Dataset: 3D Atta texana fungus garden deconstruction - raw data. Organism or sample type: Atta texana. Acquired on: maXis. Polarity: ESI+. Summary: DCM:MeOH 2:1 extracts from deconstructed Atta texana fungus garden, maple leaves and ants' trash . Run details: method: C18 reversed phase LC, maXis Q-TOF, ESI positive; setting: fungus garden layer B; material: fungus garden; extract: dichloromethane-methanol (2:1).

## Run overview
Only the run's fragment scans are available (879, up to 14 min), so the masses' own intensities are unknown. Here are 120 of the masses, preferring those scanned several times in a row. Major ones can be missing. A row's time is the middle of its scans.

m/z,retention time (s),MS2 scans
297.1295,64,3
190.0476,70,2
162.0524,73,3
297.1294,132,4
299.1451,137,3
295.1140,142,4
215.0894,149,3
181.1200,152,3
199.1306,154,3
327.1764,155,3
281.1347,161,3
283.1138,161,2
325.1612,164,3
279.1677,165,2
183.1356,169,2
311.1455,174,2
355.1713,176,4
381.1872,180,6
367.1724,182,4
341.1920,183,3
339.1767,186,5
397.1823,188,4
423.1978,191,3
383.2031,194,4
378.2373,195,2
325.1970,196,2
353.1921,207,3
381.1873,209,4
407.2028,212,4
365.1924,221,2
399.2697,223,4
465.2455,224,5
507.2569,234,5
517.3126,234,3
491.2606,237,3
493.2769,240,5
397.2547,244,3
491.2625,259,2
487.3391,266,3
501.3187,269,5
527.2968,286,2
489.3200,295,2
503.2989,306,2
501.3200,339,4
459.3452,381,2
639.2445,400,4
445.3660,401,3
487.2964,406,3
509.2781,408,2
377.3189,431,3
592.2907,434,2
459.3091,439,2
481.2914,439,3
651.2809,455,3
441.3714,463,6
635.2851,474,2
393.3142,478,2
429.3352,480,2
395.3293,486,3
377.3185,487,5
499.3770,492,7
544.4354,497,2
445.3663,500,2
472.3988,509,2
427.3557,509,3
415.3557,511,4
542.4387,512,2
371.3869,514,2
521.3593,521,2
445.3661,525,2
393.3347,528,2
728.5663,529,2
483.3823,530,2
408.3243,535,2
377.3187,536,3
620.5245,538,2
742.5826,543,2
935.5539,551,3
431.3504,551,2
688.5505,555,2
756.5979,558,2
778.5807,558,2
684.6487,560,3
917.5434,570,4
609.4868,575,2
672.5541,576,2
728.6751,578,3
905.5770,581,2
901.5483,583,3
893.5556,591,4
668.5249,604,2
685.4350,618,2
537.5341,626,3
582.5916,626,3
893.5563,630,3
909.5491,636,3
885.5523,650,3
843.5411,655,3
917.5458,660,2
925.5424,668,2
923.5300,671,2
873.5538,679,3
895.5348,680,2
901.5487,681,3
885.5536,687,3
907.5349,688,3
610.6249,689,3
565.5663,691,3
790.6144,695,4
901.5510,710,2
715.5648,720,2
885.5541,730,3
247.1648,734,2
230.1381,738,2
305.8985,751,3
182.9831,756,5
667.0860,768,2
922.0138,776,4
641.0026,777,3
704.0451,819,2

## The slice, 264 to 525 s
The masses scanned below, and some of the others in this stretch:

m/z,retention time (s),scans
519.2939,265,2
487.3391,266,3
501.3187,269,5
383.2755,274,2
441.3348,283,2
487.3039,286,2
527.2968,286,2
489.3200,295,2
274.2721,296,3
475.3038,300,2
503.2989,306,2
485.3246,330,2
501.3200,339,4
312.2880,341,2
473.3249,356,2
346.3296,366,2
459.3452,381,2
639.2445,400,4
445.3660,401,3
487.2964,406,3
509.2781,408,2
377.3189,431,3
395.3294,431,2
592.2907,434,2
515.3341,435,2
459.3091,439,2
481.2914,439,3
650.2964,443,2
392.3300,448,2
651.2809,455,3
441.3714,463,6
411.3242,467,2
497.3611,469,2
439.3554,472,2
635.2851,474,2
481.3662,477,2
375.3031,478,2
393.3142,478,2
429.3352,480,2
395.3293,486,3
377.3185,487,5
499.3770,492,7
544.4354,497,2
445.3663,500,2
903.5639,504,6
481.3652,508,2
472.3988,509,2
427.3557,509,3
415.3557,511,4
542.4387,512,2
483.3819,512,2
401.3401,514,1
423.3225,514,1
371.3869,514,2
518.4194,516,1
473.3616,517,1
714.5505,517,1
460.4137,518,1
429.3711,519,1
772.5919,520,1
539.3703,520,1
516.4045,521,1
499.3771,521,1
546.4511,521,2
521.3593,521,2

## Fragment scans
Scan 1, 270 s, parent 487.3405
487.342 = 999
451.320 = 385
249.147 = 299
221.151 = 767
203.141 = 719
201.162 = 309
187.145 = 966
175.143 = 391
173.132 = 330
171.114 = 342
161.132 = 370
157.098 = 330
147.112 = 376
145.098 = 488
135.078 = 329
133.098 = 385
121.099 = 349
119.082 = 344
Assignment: The ion is C30H47O5+. This scan alone may not settle the call. Much of the strong signal is not assigned to this ion.

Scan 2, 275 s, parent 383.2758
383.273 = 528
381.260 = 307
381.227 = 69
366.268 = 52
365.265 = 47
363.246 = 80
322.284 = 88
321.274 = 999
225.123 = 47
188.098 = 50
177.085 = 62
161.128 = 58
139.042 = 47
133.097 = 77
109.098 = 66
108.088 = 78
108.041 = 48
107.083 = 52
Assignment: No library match. Ranked ion formulas (unconfirmed): C18H35N6O3+, score 0.47. Small ions: 133.097 C5H13N2O2+.

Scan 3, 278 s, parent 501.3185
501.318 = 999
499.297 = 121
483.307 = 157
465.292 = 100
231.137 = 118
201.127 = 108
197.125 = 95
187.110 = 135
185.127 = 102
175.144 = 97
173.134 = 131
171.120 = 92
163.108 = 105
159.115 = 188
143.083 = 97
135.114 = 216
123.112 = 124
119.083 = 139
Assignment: Best ion formula, uncertain: C28H46NaO6+.

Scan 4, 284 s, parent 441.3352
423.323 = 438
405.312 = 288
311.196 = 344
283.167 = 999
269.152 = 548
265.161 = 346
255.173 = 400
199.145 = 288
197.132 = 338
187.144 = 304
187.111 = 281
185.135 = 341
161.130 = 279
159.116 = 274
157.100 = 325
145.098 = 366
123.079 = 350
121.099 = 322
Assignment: Best ion formula, uncertain: C29H45O3+. Much of the strong signal is not assigned to this ion.

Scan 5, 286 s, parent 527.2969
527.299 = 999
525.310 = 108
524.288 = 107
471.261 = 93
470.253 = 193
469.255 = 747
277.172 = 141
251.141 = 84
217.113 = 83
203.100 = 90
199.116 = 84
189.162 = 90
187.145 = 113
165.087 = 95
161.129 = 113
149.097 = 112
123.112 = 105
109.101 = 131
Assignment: Best ion formula, uncertain: C29H44NaO7+.

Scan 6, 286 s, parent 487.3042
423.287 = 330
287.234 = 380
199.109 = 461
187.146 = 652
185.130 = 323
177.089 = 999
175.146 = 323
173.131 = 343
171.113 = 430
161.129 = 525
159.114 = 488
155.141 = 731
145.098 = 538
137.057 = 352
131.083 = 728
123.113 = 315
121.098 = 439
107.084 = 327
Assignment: Best ion formula, uncertain: C29H43O6+. This scan alone may not settle the call. Much of the strong signal is not assigned to this ion.

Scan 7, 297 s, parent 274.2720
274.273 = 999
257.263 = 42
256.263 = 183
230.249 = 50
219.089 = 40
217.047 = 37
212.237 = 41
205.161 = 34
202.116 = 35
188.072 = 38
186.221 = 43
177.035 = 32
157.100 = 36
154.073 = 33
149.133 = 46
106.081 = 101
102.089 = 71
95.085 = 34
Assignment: The ion is C16H36NO2+. This scan alone may not settle the call.

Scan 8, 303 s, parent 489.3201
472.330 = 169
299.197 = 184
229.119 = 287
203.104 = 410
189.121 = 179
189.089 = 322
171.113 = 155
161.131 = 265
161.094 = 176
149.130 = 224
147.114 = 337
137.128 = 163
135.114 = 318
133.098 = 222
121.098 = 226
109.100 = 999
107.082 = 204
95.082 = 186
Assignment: Best ion formula, uncertain: C29H45O6+. This scan alone may not settle the call. Much of the strong signal is not assigned to this ion.

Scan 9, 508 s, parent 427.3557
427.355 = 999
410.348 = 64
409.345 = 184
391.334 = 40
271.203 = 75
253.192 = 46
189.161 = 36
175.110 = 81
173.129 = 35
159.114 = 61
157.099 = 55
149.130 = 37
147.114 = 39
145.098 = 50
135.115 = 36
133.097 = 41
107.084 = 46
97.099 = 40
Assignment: The ion is C29H47O2+. This scan alone may not settle the call.

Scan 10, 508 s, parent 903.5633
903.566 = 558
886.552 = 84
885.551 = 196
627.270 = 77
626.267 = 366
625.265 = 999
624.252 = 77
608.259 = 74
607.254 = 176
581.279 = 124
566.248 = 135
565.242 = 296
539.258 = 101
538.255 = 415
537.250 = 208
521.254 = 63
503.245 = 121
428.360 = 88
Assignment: Tentatively C=Cc1c(C)c2cc3nc(c4c5nc(cc6[nH]c(cc1[nH]2)c(C)c6CC)C(C)=C5C(=O)OC4(O)C(=O)OC)C(CCC(=O)OCC=C(C)CCCC(C)CCCC(C)CCCC(C)C)C3C or a related isomer (C55H74N4O7, [M+H]+). This scan alone may not settle the call.

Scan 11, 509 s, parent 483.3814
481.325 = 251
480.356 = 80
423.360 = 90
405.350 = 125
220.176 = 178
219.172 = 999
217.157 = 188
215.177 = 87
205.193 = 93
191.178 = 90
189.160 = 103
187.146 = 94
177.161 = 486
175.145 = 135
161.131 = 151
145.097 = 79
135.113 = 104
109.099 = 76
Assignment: Best ion formula, uncertain: C32H51O3+. This scan alone may not settle the call. Much of the strong signal is not assigned to this ion.

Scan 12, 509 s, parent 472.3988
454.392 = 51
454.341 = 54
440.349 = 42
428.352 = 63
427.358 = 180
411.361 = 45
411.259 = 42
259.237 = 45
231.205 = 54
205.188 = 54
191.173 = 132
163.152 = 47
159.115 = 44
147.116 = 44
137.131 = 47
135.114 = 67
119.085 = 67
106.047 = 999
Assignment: The ion is C27H54NO5+. Much of the strong signal is not assigned to this ion.

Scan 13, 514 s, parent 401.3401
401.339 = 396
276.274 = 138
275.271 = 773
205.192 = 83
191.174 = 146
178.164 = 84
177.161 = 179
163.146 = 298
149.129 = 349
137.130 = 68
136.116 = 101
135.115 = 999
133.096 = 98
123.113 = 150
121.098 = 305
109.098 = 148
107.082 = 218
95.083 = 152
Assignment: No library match. No formula scored well. Small ions: 133.096 C5H13N2O2+.

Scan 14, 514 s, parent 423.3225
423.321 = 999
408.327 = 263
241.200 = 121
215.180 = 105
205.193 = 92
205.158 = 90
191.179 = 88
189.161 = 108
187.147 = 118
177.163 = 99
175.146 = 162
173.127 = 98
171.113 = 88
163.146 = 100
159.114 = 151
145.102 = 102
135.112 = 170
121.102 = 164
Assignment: The ion is C27H44NaO2+. This ion alone may not settle the call.

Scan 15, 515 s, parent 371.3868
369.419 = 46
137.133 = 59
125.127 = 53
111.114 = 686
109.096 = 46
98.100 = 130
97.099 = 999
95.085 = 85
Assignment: Best ion formula, uncertain: C24H51O2+. This scan alone may not settle the call. Much of the strong signal is not assigned to this ion.

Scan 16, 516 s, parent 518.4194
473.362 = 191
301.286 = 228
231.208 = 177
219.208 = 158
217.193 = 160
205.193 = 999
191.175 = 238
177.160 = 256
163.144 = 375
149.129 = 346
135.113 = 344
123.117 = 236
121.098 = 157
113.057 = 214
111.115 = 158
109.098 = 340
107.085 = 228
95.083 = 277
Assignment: The ion is C32H56NO4+. Much of the strong signal is not assigned to this ion.

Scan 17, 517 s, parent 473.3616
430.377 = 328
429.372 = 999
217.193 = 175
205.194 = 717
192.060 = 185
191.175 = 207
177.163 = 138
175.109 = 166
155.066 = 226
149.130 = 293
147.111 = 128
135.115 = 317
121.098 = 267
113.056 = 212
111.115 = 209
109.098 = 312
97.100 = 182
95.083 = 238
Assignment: The ion is C30H49O4+. Much of the strong signal is not assigned to this ion.

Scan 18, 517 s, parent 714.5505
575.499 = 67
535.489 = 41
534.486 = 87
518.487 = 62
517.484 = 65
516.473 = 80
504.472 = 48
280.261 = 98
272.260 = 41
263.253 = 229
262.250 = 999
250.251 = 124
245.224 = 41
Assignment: The ion is C40H76NO9+. This ion alone may not settle the call. Much of the strong signal is not assigned to this ion.

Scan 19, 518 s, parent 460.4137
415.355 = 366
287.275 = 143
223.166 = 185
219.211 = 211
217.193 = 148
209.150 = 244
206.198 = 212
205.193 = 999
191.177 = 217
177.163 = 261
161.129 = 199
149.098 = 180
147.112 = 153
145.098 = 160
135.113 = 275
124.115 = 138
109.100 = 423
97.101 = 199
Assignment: Best ion formula, uncertain: C30H54NO2+. Much of the strong signal is not assigned to this ion.

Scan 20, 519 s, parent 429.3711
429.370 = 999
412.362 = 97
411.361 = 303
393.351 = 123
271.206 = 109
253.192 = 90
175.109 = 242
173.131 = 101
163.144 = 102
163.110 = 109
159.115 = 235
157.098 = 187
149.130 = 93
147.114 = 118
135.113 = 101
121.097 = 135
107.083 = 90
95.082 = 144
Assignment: The ion is C29H49O2+. This scan alone may not settle the call.

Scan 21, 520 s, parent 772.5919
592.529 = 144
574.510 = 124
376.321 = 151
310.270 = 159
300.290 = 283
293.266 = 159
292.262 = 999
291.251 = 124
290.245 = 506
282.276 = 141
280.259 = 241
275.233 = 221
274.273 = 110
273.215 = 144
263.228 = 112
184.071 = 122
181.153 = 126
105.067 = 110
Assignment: Tentatively the lipid HexCer 37:2;O4 (C43H81NO10, [M+H]+). This scan alone may not settle the call.

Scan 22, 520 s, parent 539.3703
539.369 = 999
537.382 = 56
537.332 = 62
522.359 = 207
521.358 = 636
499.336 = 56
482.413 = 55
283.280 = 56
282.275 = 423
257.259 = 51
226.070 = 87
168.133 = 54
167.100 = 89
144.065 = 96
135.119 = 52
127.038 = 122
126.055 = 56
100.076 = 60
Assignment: Best ion formula, uncertain: C32H52NaO5+. This ion alone may not settle the call.

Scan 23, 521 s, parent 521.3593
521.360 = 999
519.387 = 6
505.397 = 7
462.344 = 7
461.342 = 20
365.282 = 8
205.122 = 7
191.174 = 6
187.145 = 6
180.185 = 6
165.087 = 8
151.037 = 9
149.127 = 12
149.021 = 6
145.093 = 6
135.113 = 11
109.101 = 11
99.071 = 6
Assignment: Best ion formula, uncertain: C32H50NaO4+.

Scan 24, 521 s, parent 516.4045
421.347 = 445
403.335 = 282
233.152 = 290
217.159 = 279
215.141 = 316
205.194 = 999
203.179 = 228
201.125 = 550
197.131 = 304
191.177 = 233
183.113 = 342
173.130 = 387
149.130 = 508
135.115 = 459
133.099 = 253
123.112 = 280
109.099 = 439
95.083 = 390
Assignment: Best ion formula, uncertain: C32H54NO4+. This scan alone may not settle the call. Much of the strong signal is not assigned to this ion.

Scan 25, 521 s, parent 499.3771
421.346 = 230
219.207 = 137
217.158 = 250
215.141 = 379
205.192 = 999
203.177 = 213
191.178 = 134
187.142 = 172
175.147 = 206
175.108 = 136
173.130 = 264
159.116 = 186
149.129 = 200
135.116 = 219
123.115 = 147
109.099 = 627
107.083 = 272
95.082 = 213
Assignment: The ion is C32H51O4+. This scan alone may not settle the call. Much of the strong signal is not assigned to this ion.

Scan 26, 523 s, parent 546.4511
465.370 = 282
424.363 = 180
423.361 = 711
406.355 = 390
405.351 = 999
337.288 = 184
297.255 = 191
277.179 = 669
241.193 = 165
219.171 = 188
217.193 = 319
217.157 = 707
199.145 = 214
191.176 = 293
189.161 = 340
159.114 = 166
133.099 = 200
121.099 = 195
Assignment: Best ion formula, uncertain: C34H60NO4+. This scan alone may not settle the call. Much of the strong signal is not assigned to this ion.

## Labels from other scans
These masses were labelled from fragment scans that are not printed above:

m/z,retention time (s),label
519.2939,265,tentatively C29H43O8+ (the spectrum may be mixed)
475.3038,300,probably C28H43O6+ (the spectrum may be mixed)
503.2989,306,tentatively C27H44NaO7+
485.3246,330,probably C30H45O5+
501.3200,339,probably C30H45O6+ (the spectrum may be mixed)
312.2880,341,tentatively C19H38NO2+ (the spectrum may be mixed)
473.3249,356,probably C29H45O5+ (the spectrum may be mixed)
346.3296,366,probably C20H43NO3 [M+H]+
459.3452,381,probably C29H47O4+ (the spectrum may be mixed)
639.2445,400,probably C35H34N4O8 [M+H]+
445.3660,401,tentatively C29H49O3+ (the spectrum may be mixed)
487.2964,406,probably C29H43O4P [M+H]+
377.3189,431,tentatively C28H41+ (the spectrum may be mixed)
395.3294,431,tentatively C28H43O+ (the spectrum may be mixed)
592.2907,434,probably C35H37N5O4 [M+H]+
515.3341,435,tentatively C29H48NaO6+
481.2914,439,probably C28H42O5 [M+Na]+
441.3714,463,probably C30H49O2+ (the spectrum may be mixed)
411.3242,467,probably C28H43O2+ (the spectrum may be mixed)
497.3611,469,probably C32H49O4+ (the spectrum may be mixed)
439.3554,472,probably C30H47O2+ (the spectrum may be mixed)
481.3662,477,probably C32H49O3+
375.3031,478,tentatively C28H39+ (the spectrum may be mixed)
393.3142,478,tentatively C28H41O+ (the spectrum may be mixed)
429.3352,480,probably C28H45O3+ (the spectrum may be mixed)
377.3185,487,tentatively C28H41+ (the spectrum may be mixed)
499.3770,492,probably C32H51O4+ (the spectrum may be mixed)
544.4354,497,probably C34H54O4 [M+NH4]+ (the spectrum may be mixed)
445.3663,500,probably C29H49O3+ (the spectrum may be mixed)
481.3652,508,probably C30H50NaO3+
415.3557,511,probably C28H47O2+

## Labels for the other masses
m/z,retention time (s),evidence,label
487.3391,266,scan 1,probably C30H47O5+ (the spectrum may be mixed)
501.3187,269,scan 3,tentatively C28H46NaO6+
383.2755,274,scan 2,unknown
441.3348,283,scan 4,tentatively C29H45O3+ (the spectrum may be mixed)
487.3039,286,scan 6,tentatively C29H43O6+ (the spectrum may be mixed)
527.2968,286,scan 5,tentatively C29H44NaO7+
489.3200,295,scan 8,tentatively C29H45O6+ (the spectrum may be mixed)
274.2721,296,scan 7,probably C16H36NO2+
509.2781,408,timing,probably [M+Na]+ of the molecule that gives 487.2964 (C29H43O4P)
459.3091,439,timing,probably [M+H]+ of the molecule that gives 481.2914 (C28H42O5)
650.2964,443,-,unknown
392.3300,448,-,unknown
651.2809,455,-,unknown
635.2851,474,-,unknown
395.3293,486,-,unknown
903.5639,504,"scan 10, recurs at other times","tentatively C=Cc1c(C)c2cc3nc(c4c5nc(cc6[nH]c(cc1[nH]2)c(C)c6CC)C(C)=C5C(=O)OC4(O)C(=O)OC)C(CCC(=O)OCC=C(C)CCCC(C)CCCC(C)CCCC(C)C)C3C or an isomer, C55H74N4O7 [M+H]+ (perhaps background, or a peak's tail)"
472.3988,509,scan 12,probably C27H54NO5+ (the spectrum may be mixed)
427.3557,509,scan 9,probably C29H47O2+
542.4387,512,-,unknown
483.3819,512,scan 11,tentatively C32H51O3+ (the spectrum may be mixed)
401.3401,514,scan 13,unknown
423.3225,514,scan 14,probably C27H44NaO2+
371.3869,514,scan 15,tentatively C24H51O2+ (the spectrum may be mixed)
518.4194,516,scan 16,probably C32H56NO4+ (the spectrum may be mixed)
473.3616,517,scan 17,probably C30H49O4+ (the spectrum may be mixed)
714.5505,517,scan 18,probably C40H76NO9+ (the spectrum may be mixed)
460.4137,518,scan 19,tentatively C30H54NO2+ (the spectrum may be mixed)
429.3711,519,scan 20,probably C29H49O2+
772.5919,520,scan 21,"tentatively HexCer 37:2;O4, C43H81NO10 [M+H]+"
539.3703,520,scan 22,tentatively C32H52NaO5+
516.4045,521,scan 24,tentatively C32H54NO4+ (the spectrum may be mixed)
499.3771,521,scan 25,probably C32H51O4+ (the spectrum may be mixed)
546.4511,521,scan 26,tentatively C34H60NO4+ (the spectrum may be mixed)
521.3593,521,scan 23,tentatively C32H50NaO4+

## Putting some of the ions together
- At 406 s, 2 masses probably come from one molecule, C29H43O4P: 487.2964 [M+H]+ and 509.2781 [M+Na]+.
- At 439 s, 2 masses probably come from one molecule, C28H42O5: 481.2914 [M+Na]+ and 459.3091 [M+H]+.